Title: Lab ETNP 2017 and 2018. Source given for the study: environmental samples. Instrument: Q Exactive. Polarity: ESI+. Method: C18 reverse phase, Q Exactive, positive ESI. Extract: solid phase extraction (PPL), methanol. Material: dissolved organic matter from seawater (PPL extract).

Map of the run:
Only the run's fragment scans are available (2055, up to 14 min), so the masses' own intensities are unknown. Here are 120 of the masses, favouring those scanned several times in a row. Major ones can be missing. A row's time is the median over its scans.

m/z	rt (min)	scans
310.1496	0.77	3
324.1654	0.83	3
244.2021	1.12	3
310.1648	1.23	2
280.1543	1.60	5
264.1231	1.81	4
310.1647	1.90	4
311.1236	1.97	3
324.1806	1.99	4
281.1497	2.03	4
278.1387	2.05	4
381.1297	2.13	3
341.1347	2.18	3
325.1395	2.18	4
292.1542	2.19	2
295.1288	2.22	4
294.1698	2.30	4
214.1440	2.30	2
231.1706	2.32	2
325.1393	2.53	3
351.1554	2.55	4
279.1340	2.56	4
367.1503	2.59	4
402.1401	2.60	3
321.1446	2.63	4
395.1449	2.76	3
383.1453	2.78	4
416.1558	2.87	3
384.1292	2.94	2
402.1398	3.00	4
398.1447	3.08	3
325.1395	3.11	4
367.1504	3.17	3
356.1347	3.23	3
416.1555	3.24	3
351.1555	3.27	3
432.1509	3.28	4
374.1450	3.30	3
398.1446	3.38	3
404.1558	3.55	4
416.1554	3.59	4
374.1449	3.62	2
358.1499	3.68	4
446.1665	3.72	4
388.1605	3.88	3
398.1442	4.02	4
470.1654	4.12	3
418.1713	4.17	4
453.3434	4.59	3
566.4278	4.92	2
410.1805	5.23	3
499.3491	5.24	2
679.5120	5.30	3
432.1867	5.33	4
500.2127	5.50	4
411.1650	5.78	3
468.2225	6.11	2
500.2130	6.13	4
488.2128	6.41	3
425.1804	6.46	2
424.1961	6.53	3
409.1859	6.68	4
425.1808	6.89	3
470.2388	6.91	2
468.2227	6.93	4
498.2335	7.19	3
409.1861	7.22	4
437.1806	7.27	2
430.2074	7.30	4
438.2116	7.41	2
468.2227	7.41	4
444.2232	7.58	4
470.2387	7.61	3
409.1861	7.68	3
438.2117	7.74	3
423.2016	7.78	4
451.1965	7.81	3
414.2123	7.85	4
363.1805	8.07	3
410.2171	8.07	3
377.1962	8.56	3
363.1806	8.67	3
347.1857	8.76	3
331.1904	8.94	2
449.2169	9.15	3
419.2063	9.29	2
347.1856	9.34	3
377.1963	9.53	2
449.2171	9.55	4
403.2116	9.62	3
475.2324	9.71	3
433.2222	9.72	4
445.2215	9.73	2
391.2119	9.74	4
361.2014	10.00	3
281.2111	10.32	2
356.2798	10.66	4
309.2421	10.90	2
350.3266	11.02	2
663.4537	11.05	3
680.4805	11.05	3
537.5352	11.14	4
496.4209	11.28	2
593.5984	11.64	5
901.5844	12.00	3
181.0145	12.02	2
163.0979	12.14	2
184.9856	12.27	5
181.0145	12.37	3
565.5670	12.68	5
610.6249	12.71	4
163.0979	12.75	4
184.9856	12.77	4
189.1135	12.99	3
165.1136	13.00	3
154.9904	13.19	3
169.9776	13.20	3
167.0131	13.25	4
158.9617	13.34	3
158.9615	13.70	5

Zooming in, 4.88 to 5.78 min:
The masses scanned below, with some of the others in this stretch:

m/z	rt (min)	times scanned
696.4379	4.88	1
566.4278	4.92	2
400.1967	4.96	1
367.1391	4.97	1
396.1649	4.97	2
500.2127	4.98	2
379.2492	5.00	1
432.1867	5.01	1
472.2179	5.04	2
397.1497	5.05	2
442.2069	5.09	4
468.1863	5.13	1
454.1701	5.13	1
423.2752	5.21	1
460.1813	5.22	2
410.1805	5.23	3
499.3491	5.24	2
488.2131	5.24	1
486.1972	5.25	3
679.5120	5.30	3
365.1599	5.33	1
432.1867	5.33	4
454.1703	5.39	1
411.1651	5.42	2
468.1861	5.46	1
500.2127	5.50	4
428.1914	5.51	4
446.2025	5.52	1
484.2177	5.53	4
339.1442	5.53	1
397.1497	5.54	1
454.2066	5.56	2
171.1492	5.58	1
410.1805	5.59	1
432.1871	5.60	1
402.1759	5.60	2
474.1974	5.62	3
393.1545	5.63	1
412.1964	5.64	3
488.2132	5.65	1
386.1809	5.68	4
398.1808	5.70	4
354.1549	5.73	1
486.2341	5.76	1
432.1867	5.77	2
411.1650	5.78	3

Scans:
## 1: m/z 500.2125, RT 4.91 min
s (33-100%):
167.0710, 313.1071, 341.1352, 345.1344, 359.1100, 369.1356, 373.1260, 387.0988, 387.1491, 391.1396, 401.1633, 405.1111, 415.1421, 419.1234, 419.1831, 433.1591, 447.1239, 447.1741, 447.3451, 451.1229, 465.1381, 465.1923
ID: The ion is C23H34NO11+. This scan alone may not settle the call.

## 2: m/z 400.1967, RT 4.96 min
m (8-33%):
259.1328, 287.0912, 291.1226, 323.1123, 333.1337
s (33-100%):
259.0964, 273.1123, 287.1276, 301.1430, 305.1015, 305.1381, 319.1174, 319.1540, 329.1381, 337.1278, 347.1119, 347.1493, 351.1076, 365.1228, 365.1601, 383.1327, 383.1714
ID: Likely formula C19H26O8 ([M+NH4]+, ion C19H30NO8+). (p = 0.93).
Peak formulas, by exact mass:
- m/z 383.1714 C19H27O8+ (loss of NH3)
- m/z 365.1601 C19H25O7+ (loss of H2O + NH3)
- m/z 347.1493 C19H23O6+ (loss of 2 H2O + NH3)
- m/z 337.1278 C17H21O7+
- m/z 333.1337 C18H21O6+
- m/z 329.1381 C19H21O5+
- m/z 323.1123 C16H19O7+
- m/z 319.1540 C18H23O5+
- m/z 319.1174 C17H19O6+
- m/z 305.1381 C17H21O5+
- m/z 305.1015 C16H17O6+
- m/z 301.1430 C18H21O4+
- m/z 291.1226 C16H19O5+
- m/z 287.1276 C17H19O4+
- m/z 287.0912 C16H15O5+
- m/z 273.1123 C16H17O4+
- m/z 259.1328 C16H19O3+

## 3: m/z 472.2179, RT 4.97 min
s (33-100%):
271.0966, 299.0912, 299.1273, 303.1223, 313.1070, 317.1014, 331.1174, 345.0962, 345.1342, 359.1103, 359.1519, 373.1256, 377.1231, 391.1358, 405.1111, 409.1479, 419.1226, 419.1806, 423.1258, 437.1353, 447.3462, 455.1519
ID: The ion is C22H34NO10+.

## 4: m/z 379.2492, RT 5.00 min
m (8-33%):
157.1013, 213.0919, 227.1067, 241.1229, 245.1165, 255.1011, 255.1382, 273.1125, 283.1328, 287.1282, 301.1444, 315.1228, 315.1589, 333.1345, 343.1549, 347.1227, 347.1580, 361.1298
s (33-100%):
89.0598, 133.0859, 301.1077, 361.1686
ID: Ion formula probably C22H35O5+. This scan alone may not settle the call. Some main peaks are unassigned, so the spectrum may be mixed.

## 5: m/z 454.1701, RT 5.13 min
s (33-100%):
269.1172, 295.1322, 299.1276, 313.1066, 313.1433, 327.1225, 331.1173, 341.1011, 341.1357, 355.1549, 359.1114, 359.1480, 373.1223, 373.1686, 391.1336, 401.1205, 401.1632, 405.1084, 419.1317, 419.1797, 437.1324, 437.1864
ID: Ion formula probably C19H29NNaO10+. This ion alone may not settle the call. (p = 0.75).
Peak formulas, by exact mass:
- m/z 359.1480 C18H24NaO6+ (loss of CH5NO4)
- m/z 331.1173 C18H19O6+
- m/z 313.1066 C18H17O5+
- m/z 299.1276 C18H19O4+
- m/z 269.1172 C17H17O3+

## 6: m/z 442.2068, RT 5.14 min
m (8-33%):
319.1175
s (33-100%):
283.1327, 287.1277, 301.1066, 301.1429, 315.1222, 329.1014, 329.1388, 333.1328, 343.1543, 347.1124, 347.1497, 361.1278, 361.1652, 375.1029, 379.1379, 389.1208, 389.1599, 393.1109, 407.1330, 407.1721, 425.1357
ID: Likely formula C21H28O9 ([M+NH4]+, ion C21H32NO9+). (p = 0.90).
Peak formulas, by exact mass:
- m/z 389.1599 C21H25O7+ (loss of 2 H2O + NH3)
- m/z 379.1379 C19H23O8+
- m/z 361.1652 C20H25O6+
- m/z 361.1278 C19H21O7+
- m/z 347.1497 C19H23O6+
- m/z 347.1124 C18H19O7+
- m/z 343.1543 C20H23O5+
- m/z 333.1328 C18H21O6+
- m/z 329.1388 C19H21O5+
- m/z 329.1014 C18H17O6+
- m/z 315.1222 C18H19O5+
- m/z 301.1429 C18H21O4+
- m/z 283.1327 C18H19O3+

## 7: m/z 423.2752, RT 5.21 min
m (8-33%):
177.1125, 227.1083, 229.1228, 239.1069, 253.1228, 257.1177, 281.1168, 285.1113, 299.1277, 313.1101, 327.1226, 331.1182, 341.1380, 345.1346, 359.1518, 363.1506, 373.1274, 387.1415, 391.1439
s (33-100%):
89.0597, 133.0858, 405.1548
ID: By mass alone: 133.0858 C6H13O3+, 89.0597 C4H9O2+. Possible markers: 133.0858 (polyethylene glycol unit), 89.0597 (polyethylene glycol unit).

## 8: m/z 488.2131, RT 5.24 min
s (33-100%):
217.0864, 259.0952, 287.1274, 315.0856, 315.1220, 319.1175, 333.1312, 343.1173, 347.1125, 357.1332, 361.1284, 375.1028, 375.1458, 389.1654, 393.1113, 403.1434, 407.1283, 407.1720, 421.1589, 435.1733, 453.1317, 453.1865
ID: Ion formula probably C22H34NO11+. This ion alone may not settle the call. Some main peaks are unassigned, so the spectrum may be mixed.

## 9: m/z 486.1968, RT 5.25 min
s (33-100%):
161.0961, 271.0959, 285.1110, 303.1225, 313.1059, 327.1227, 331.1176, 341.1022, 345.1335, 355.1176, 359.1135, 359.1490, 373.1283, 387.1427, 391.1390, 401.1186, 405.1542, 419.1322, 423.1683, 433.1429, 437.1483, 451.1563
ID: Likely formula C22H28O11 ([M+NH4]+, ion C22H32NO11+). (p = 0.94).
Peak formulas, by exact mass:
- m/z 419.1322 C21H23O9+
- m/z 405.1542 C21H25O8+
- m/z 391.1390 C20H23O8+
- m/z 387.1427 C21H23O7+
- m/z 373.1283 C20H21O7+
- m/z 359.1490 C20H23O6+
- m/z 359.1135 C19H19O7+
- m/z 355.1176 C20H19O6+
- m/z 345.1335 C19H21O6+
- m/z 341.1022 C19H17O6+
- m/z 327.1227 C19H19O5+
- m/z 303.1225 C17H19O5+ (loss of C5H13NO6)
- m/z 161.0961 C11H13O+

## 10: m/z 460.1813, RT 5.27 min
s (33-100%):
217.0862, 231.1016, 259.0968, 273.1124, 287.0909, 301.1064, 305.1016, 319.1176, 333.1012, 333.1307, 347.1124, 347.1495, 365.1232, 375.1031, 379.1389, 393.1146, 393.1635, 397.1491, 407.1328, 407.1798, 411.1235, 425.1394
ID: The ion is C20H30NO11+. (p = 0.99).
Peak formulas, by exact mass:
- m/z 407.1798 C17H29NO10+•
- m/z 407.1328 C20H23O9+ (loss of 2 H2O + NH3)
- m/z 397.1491 C19H25O9+ (loss of CH5NO2)
- m/z 393.1635 C16H27NO10+•
- m/z 379.1389 C19H23O8+
- m/z 365.1232 C18H21O8+
- m/z 347.1495 C19H23O6+
- m/z 347.1124 C18H19O7+
- m/z 319.1176 C17H19O6+
- m/z 301.1064 C17H17O5+
- m/z 231.1016 C14H15O3+
- m/z 217.0862 C13H13O3+

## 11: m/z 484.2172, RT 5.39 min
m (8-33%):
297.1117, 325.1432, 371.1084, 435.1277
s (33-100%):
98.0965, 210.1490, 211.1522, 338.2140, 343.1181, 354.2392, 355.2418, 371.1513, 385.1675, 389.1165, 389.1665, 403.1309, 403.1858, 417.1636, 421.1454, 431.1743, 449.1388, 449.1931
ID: The ion is C23H34NO10+.

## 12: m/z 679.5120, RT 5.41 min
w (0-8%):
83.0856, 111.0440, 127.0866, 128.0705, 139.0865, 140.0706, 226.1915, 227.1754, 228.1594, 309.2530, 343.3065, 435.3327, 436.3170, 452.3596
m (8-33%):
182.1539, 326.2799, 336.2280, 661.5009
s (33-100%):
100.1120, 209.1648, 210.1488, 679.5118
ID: [M+H]+ of C36H66N6O6; a weak lead is O=C1CCCCC(=O)NCCCCCCNC(=O)CCCCC(=O)NCCCCCCNC(=O)CCCCC(=O)NCCCCCCN1 or something close to it. (p = 0.51). Class: Lactams.
Peak formulas, by exact mass:
- m/z 679.5118 precursor
- m/z 661.5009 C36H65N6O5+ (loss of H2O)
- m/z 452.3596 C24H46N5O3+
- m/z 436.3170 C24H42N3O4+
- m/z 435.3327 C24H43N4O3+
- m/z 343.3065 C18H39N4O2+
- m/z 336.2280 C18H30N3O3+
- m/z 326.2799 C18H36N3O2+
- m/z 309.2530 C18H33N2O2+
- m/z 228.1594 C12H22NO3+
- m/z 227.1754 C12H23N2O2+
- m/z 226.1915 C12H24N3O+
- m/z 210.1488 C12H20NO2+
- m/z 209.1648 C12H21N2O+
- m/z 182.1539 C11H20NO+
- m/z 140.0706 C7H10NO2+
- m/z 139.0865 C7H11N2O+
- m/z 128.0705 C6H10NO2+
- m/z 127.0866 C6H11N2O+
- m/z 111.0440 C6H7O2+
- m/z 100.1120 C6H14N+
- m/z 83.0856 C6H11+
Possible structures for C36H66N6O6 [M+H]+ (probability):
- O=C1CCCCC(=O)NCCCCCCNC(=O)CCCCC(=O)NCCCCCCNC(=O)CCCCC(=O)NCCCCCCN1, p=35%
- something else, p=65%

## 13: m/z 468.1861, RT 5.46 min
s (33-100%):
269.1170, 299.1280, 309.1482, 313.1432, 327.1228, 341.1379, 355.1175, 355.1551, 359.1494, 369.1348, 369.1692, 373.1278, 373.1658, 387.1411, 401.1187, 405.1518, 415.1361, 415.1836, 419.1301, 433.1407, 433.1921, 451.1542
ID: Ion formula probably C22H30NO10+. (p = 0.65).
Peak formulas, by exact mass:
- m/z 415.1836 C19H29NO9+•
- m/z 373.1658 C21H25O6+ (loss of CH5NO4)
- m/z 373.1278 C20H21O7+
- m/z 369.1348 C21H21O6+
- m/z 359.1494 C20H23O6+ (loss of C2H7NO4)
- m/z 355.1551 C21H23O5+
- m/z 355.1175 C20H19O6+
- m/z 341.1379 C20H21O5+
- m/z 327.1228 C19H19O5+
- m/z 313.1432 C19H21O4+ (loss of C3H9NO6)
- m/z 309.1482 C20H21O3+
- m/z 299.1280 C18H19O4+ (loss of C4H11NO6)
- m/z 269.1170 C17H17O3+ (loss of C5H13NO7)

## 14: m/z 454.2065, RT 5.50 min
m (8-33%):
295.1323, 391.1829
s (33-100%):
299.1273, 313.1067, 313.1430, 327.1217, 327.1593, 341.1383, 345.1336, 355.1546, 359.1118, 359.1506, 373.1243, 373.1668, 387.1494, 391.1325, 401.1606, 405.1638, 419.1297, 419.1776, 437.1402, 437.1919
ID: The ion is C22H32NO9+. This scan alone may not settle the call.

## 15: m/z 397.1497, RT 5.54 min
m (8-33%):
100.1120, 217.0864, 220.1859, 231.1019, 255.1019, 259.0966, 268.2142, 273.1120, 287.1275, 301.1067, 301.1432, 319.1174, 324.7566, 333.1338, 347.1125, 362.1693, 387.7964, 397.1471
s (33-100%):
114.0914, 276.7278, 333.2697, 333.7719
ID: Neutral losses: CH2O2 + H2O to 333.1338, C6H12O6 to 217.0864. By mass alone: 114.0914 C6H12NO+, 100.1120 C6H14N+.

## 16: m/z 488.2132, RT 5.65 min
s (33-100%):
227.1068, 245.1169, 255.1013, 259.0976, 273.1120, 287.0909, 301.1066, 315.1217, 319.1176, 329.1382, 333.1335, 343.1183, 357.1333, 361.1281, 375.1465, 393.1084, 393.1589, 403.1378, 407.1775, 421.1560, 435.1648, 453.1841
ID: The ion is C22H34NO11+.

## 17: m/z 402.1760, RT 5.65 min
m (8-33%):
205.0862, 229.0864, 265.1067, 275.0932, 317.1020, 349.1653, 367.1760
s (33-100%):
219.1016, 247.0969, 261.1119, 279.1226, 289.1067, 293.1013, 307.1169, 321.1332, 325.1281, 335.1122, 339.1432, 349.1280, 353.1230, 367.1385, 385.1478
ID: Likely formula C18H24O9 ([M+NH4]+, ion C18H28NO9+). (p = 0.98).
Peak formulas, by exact mass:
- m/z 385.1478 C18H25O9+ (loss of NH3)
- m/z 367.1385 C18H23O8+ (loss of H2O + NH3)
- m/z 353.1230 C17H21O8+
- m/z 349.1280 C18H21O7+ (loss of 2 H2O + NH3)
- m/z 339.1432 C17H23O7+ (loss of CH5NO2)
- m/z 335.1122 C17H19O7+
- m/z 325.1281 C16H21O7+ (loss of C2H7NO2)
- m/z 321.1332 C17H21O6+
- m/z 317.1020 C17H17O6+
- m/z 307.1169 C16H19O6+
- m/z 293.1013 C15H17O6+
- m/z 289.1067 C16H17O5+
- m/z 279.1226 C15H19O5+ (loss of C3H9NO4)
- m/z 265.1067 C14H17O5+ (loss of C4H11NO4)
- m/z 261.1119 C15H17O4+
- m/z 219.1016 C13H15O3+ (loss of C5H13NO6)
- m/z 205.0862 C12H13O3+ (loss of C6H15NO6)

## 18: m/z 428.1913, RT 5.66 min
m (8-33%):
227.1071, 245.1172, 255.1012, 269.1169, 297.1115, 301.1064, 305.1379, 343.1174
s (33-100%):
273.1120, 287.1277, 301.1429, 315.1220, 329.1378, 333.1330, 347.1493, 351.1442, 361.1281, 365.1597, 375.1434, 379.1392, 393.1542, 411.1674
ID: Likely formula C20H26O9 ([M+NH4]+, ion C20H30NO9+). (p = 0.98).
Peak formulas, by exact mass:
- m/z 393.1542 C20H25O8+ (loss of H2O + NH3)
- m/z 379.1392 C19H23O8+
- m/z 375.1434 C20H23O7+ (loss of 2 H2O + NH3)
- m/z 365.1597 C19H25O7+ (loss of CH5NO2)
- m/z 361.1281 C19H21O7+
- m/z 351.1442 C18H23O7+ (loss of C2H7NO2)
- m/z 347.1493 C19H23O6+
- m/z 343.1174 C19H19O6+
- m/z 333.1330 C18H21O6+
- m/z 329.1378 C19H21O5+
- m/z 315.1220 C18H19O5+
- m/z 305.1379 C17H21O5+ (loss of C3H9NO4)
- m/z 301.1429 C18H21O4+
- m/z 301.1064 C17H17O5+
- m/z 297.1115 C18H17O4+
- m/z 287.1277 C17H19O4+
- m/z 269.1169 C17H17O3+
- m/z 245.1172 C15H17O3+ (loss of C5H13NO6)
- m/z 227.1071 C15H15O2+

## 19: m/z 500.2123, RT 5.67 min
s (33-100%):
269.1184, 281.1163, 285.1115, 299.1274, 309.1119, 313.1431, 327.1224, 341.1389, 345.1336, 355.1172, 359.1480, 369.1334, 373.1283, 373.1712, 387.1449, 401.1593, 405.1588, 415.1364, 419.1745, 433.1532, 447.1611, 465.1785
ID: Likely formula C23H30O11 ([M+NH4]+, ion C23H34NO11+).

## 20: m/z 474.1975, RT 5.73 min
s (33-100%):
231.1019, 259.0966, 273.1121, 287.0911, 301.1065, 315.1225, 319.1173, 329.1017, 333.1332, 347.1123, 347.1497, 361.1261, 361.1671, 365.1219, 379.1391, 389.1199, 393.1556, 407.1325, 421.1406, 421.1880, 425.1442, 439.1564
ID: Likely formula C21H28O11 ([M+NH4]+, ion C21H32NO11+). (p = 0.92).
Peak formulas, by exact mass:
- m/z 425.1442 C20H25O10+
- m/z 407.1325 C20H23O9+
- m/z 393.1556 C20H25O8+
- m/z 379.1391 C19H23O8+
- m/z 365.1219 C18H21O8+
- m/z 347.1497 C19H23O6+
- m/z 347.1123 C18H19O7+
- m/z 333.1332 C18H21O6+
- m/z 329.1017 C18H17O6+
- m/z 315.1225 C18H19O5+
- m/z 259.0966 C15H15O4+
- m/z 231.1019 C14H15O3+

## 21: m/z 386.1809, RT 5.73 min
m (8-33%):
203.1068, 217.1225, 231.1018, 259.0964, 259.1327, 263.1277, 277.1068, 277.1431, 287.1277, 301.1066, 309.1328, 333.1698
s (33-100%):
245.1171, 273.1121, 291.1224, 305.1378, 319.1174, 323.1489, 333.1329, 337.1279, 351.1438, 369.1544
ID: Likely formula C18H24O8 ([M+NH4]+, ion C18H28NO8+). (p = 0.98).
Peak formulas, by exact mass:
- m/z 369.1544 C18H25O8+ (loss of NH3)
- m/z 351.1438 C18H23O7+ (loss of H2O + NH3)
- m/z 337.1279 C17H21O7+
- m/z 333.1329 C18H21O6+ (loss of 2 H2O + NH3)
- m/z 323.1489 C17H23O6+ (loss of CH5NO2)
- m/z 319.1174 C17H19O6+
- m/z 309.1328 C16H21O6+ (loss of C2H7NO2)
- m/z 305.1378 C17H21O5+
- m/z 301.1066 C17H17O5+
- m/z 291.1224 C16H19O5+
- m/z 287.1277 C17H19O4+
- m/z 277.1431 C16H21O4+ (loss of C2H7NO4)
- m/z 277.1068 C15H17O5+
- m/z 273.1121 C16H17O4+
- m/z 263.1277 C15H19O4+ (loss of C3H9NO4)
- m/z 259.1327 C16H19O3+
- m/z 259.0964 C15H15O4+
- m/z 245.1171 C15H17O3+
- m/z 217.1225 C14H17O2+ (loss of C4H11NO6)
- m/z 203.1068 C13H15O2+ (loss of C5H13NO6)

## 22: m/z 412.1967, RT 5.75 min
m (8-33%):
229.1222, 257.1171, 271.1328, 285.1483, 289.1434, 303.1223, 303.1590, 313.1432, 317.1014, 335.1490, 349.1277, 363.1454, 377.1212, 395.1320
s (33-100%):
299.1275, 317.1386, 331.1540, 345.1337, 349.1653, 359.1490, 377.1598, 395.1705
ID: Likely formula C20H26O8 ([M+NH4]+, ion C20H30NO8+). (p = 0.99).
Peak formulas, by exact mass:
- m/z 395.1705 C20H27O8+ (loss of NH3)
- m/z 377.1598 C20H25O7+ (loss of H2O + NH3)
- m/z 363.1454 C19H23O7+
- m/z 359.1490 C20H23O6+ (loss of 2 H2O + NH3)
- m/z 349.1653 C19H25O6+ (loss of CH5NO2)
- m/z 349.1277 C18H21O7+
- m/z 345.1337 C19H21O6+
- m/z 335.1490 C18H23O6+ (loss of C2H7NO2)
- m/z 331.1540 C19H23O5+
- m/z 317.1386 C18H21O5+
- m/z 317.1014 C17H17O6+
- m/z 313.1432 C19H21O4+
- m/z 303.1590 C18H23O4+ (loss of C2H7NO4)
- m/z 303.1223 C17H19O5+
- m/z 299.1275 C18H19O4+
- m/z 289.1434 C17H21O4+ (loss of C3H9NO4)
- m/z 285.1483 C18H21O3+
- m/z 271.1328 C17H19O3+
- m/z 229.1222 C15H17O2+ (loss of C5H13NO6)

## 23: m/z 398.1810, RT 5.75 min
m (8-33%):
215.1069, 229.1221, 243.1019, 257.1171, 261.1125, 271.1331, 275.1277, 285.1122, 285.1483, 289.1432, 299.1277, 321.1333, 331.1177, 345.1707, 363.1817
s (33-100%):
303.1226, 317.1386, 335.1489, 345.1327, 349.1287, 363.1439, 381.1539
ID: Likely formula C19H24O8 ([M+NH4]+, ion C19H28NO8+). (p = 0.99).
Peak formulas, by exact mass:
- m/z 381.1539 C19H25O8+ (loss of NH3)
- m/z 363.1439 C19H23O7+ (loss of H2O + NH3)
- m/z 349.1287 C18H21O7+
- m/z 345.1327 C19H21O6+ (loss of 2 H2O + NH3)
- m/z 335.1489 C18H23O6+ (loss of CH5NO2)
- m/z 331.1177 C18H19O6+
- m/z 321.1333 C17H21O6+ (loss of C2H7NO2)
- m/z 317.1386 C18H21O5+
- m/z 303.1226 C17H19O5+
- m/z 299.1277 C18H19O4+
- m/z 289.1432 C17H21O4+ (loss of C2H7NO4)
- m/z 285.1483 C18H21O3+
- m/z 285.1122 C17H17O4+
- m/z 275.1277 C16H19O4+ (loss of C3H9NO4)
- m/z 271.1331 C17H19O3+
- m/z 261.1125 C15H17O4+ (loss of C4H11NO4)
- m/z 257.1171 C16H17O3+
- m/z 229.1221 C15H17O2+ (loss of C4H11NO6)
- m/z 215.1069 C14H15O2+ (loss of C5H13NO6)

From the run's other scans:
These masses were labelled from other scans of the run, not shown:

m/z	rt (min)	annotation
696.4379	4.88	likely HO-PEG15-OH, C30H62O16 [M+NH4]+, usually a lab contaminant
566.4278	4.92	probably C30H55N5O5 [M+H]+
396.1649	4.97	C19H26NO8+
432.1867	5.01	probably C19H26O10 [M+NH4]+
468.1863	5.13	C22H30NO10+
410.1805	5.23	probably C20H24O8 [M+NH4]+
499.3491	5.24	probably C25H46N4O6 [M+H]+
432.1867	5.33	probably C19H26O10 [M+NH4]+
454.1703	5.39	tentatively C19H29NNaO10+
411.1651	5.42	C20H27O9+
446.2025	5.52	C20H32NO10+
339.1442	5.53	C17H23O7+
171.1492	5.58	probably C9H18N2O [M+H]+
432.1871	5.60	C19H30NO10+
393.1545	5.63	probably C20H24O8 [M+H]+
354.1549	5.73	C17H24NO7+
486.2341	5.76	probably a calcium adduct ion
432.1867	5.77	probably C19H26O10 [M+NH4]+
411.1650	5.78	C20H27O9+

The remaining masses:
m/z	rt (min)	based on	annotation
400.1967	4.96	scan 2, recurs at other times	probably C19H26O8 [M+NH4]+ (perhaps background, or a peak's tail)
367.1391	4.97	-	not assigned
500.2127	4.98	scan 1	probably C23H34NO11+
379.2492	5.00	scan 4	tentatively C22H35O5+ (the spectrum may be mixed)
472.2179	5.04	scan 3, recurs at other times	probably C22H34NO10+ (perhaps background, or a peak's tail)
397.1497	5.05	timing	probably [M+H-H2O]+ of the molecule that gives 432.1867 (C19H26O10)
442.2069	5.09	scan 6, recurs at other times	probably C21H28O9 [M+NH4]+ (perhaps background, or a peak's tail)
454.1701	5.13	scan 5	tentatively C19H29NNaO10+
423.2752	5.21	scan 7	not assigned
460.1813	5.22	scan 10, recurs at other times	C20H30NO11+ (perhaps background, or a peak's tail)
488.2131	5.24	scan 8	tentatively C22H34NO11+ (the spectrum may be mixed)
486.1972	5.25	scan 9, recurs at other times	probably C22H28O11 [M+NH4]+ (perhaps background, or a peak's tail)
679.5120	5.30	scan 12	tentatively O=C1CCCCC(=O)NCCCCCCNC(=O)CCCCC(=O)NCCCCCCNC(=O)CCCCC(=O)NCCCCCCN1 or an isomer, C36H66N6O6 [M+H]+, usually a lab contaminant
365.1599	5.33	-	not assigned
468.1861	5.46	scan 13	tentatively C22H30NO10+
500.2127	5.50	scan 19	probably C23H30O11 [M+NH4]+
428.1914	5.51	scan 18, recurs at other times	probably C20H26O9 [M+NH4]+ (perhaps background, or a peak's tail)
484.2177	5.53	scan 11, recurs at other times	probably C23H34NO10+ (perhaps background, or a peak's tail)
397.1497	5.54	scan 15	not assigned
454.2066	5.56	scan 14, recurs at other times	probably C22H32NO9+ (perhaps background, or a peak's tail)
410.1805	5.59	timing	probably [M+NH4]+ of the molecule that gives 393.1545 (C20H24O8)
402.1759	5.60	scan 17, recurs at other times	probably C18H24O9 [M+NH4]+ (perhaps background, or a peak's tail)
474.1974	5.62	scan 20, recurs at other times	probably C21H28O11 [M+NH4]+ (perhaps background, or a peak's tail)
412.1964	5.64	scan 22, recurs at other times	probably C20H26O8 [M+NH4]+ (perhaps background, or a peak's tail)
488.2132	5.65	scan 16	probably C22H34NO11+
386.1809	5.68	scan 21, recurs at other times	probably C18H24O8 [M+NH4]+ (perhaps background, or a peak's tail)
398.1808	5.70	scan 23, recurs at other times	probably C19H24O8 [M+NH4]+ (perhaps background, or a peak's tail)

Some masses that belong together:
- At 5.01 min, 2 masses probably come from one molecule, C19H26O10: 432.1867 [M+NH4]+ and 397.1497 [M+H-H2O]+.
- At 5.63 min, 2 masses probably come from one molecule, C20H24O8: 393.1545 [M+H]+ and 410.1805 [M+NH4]+.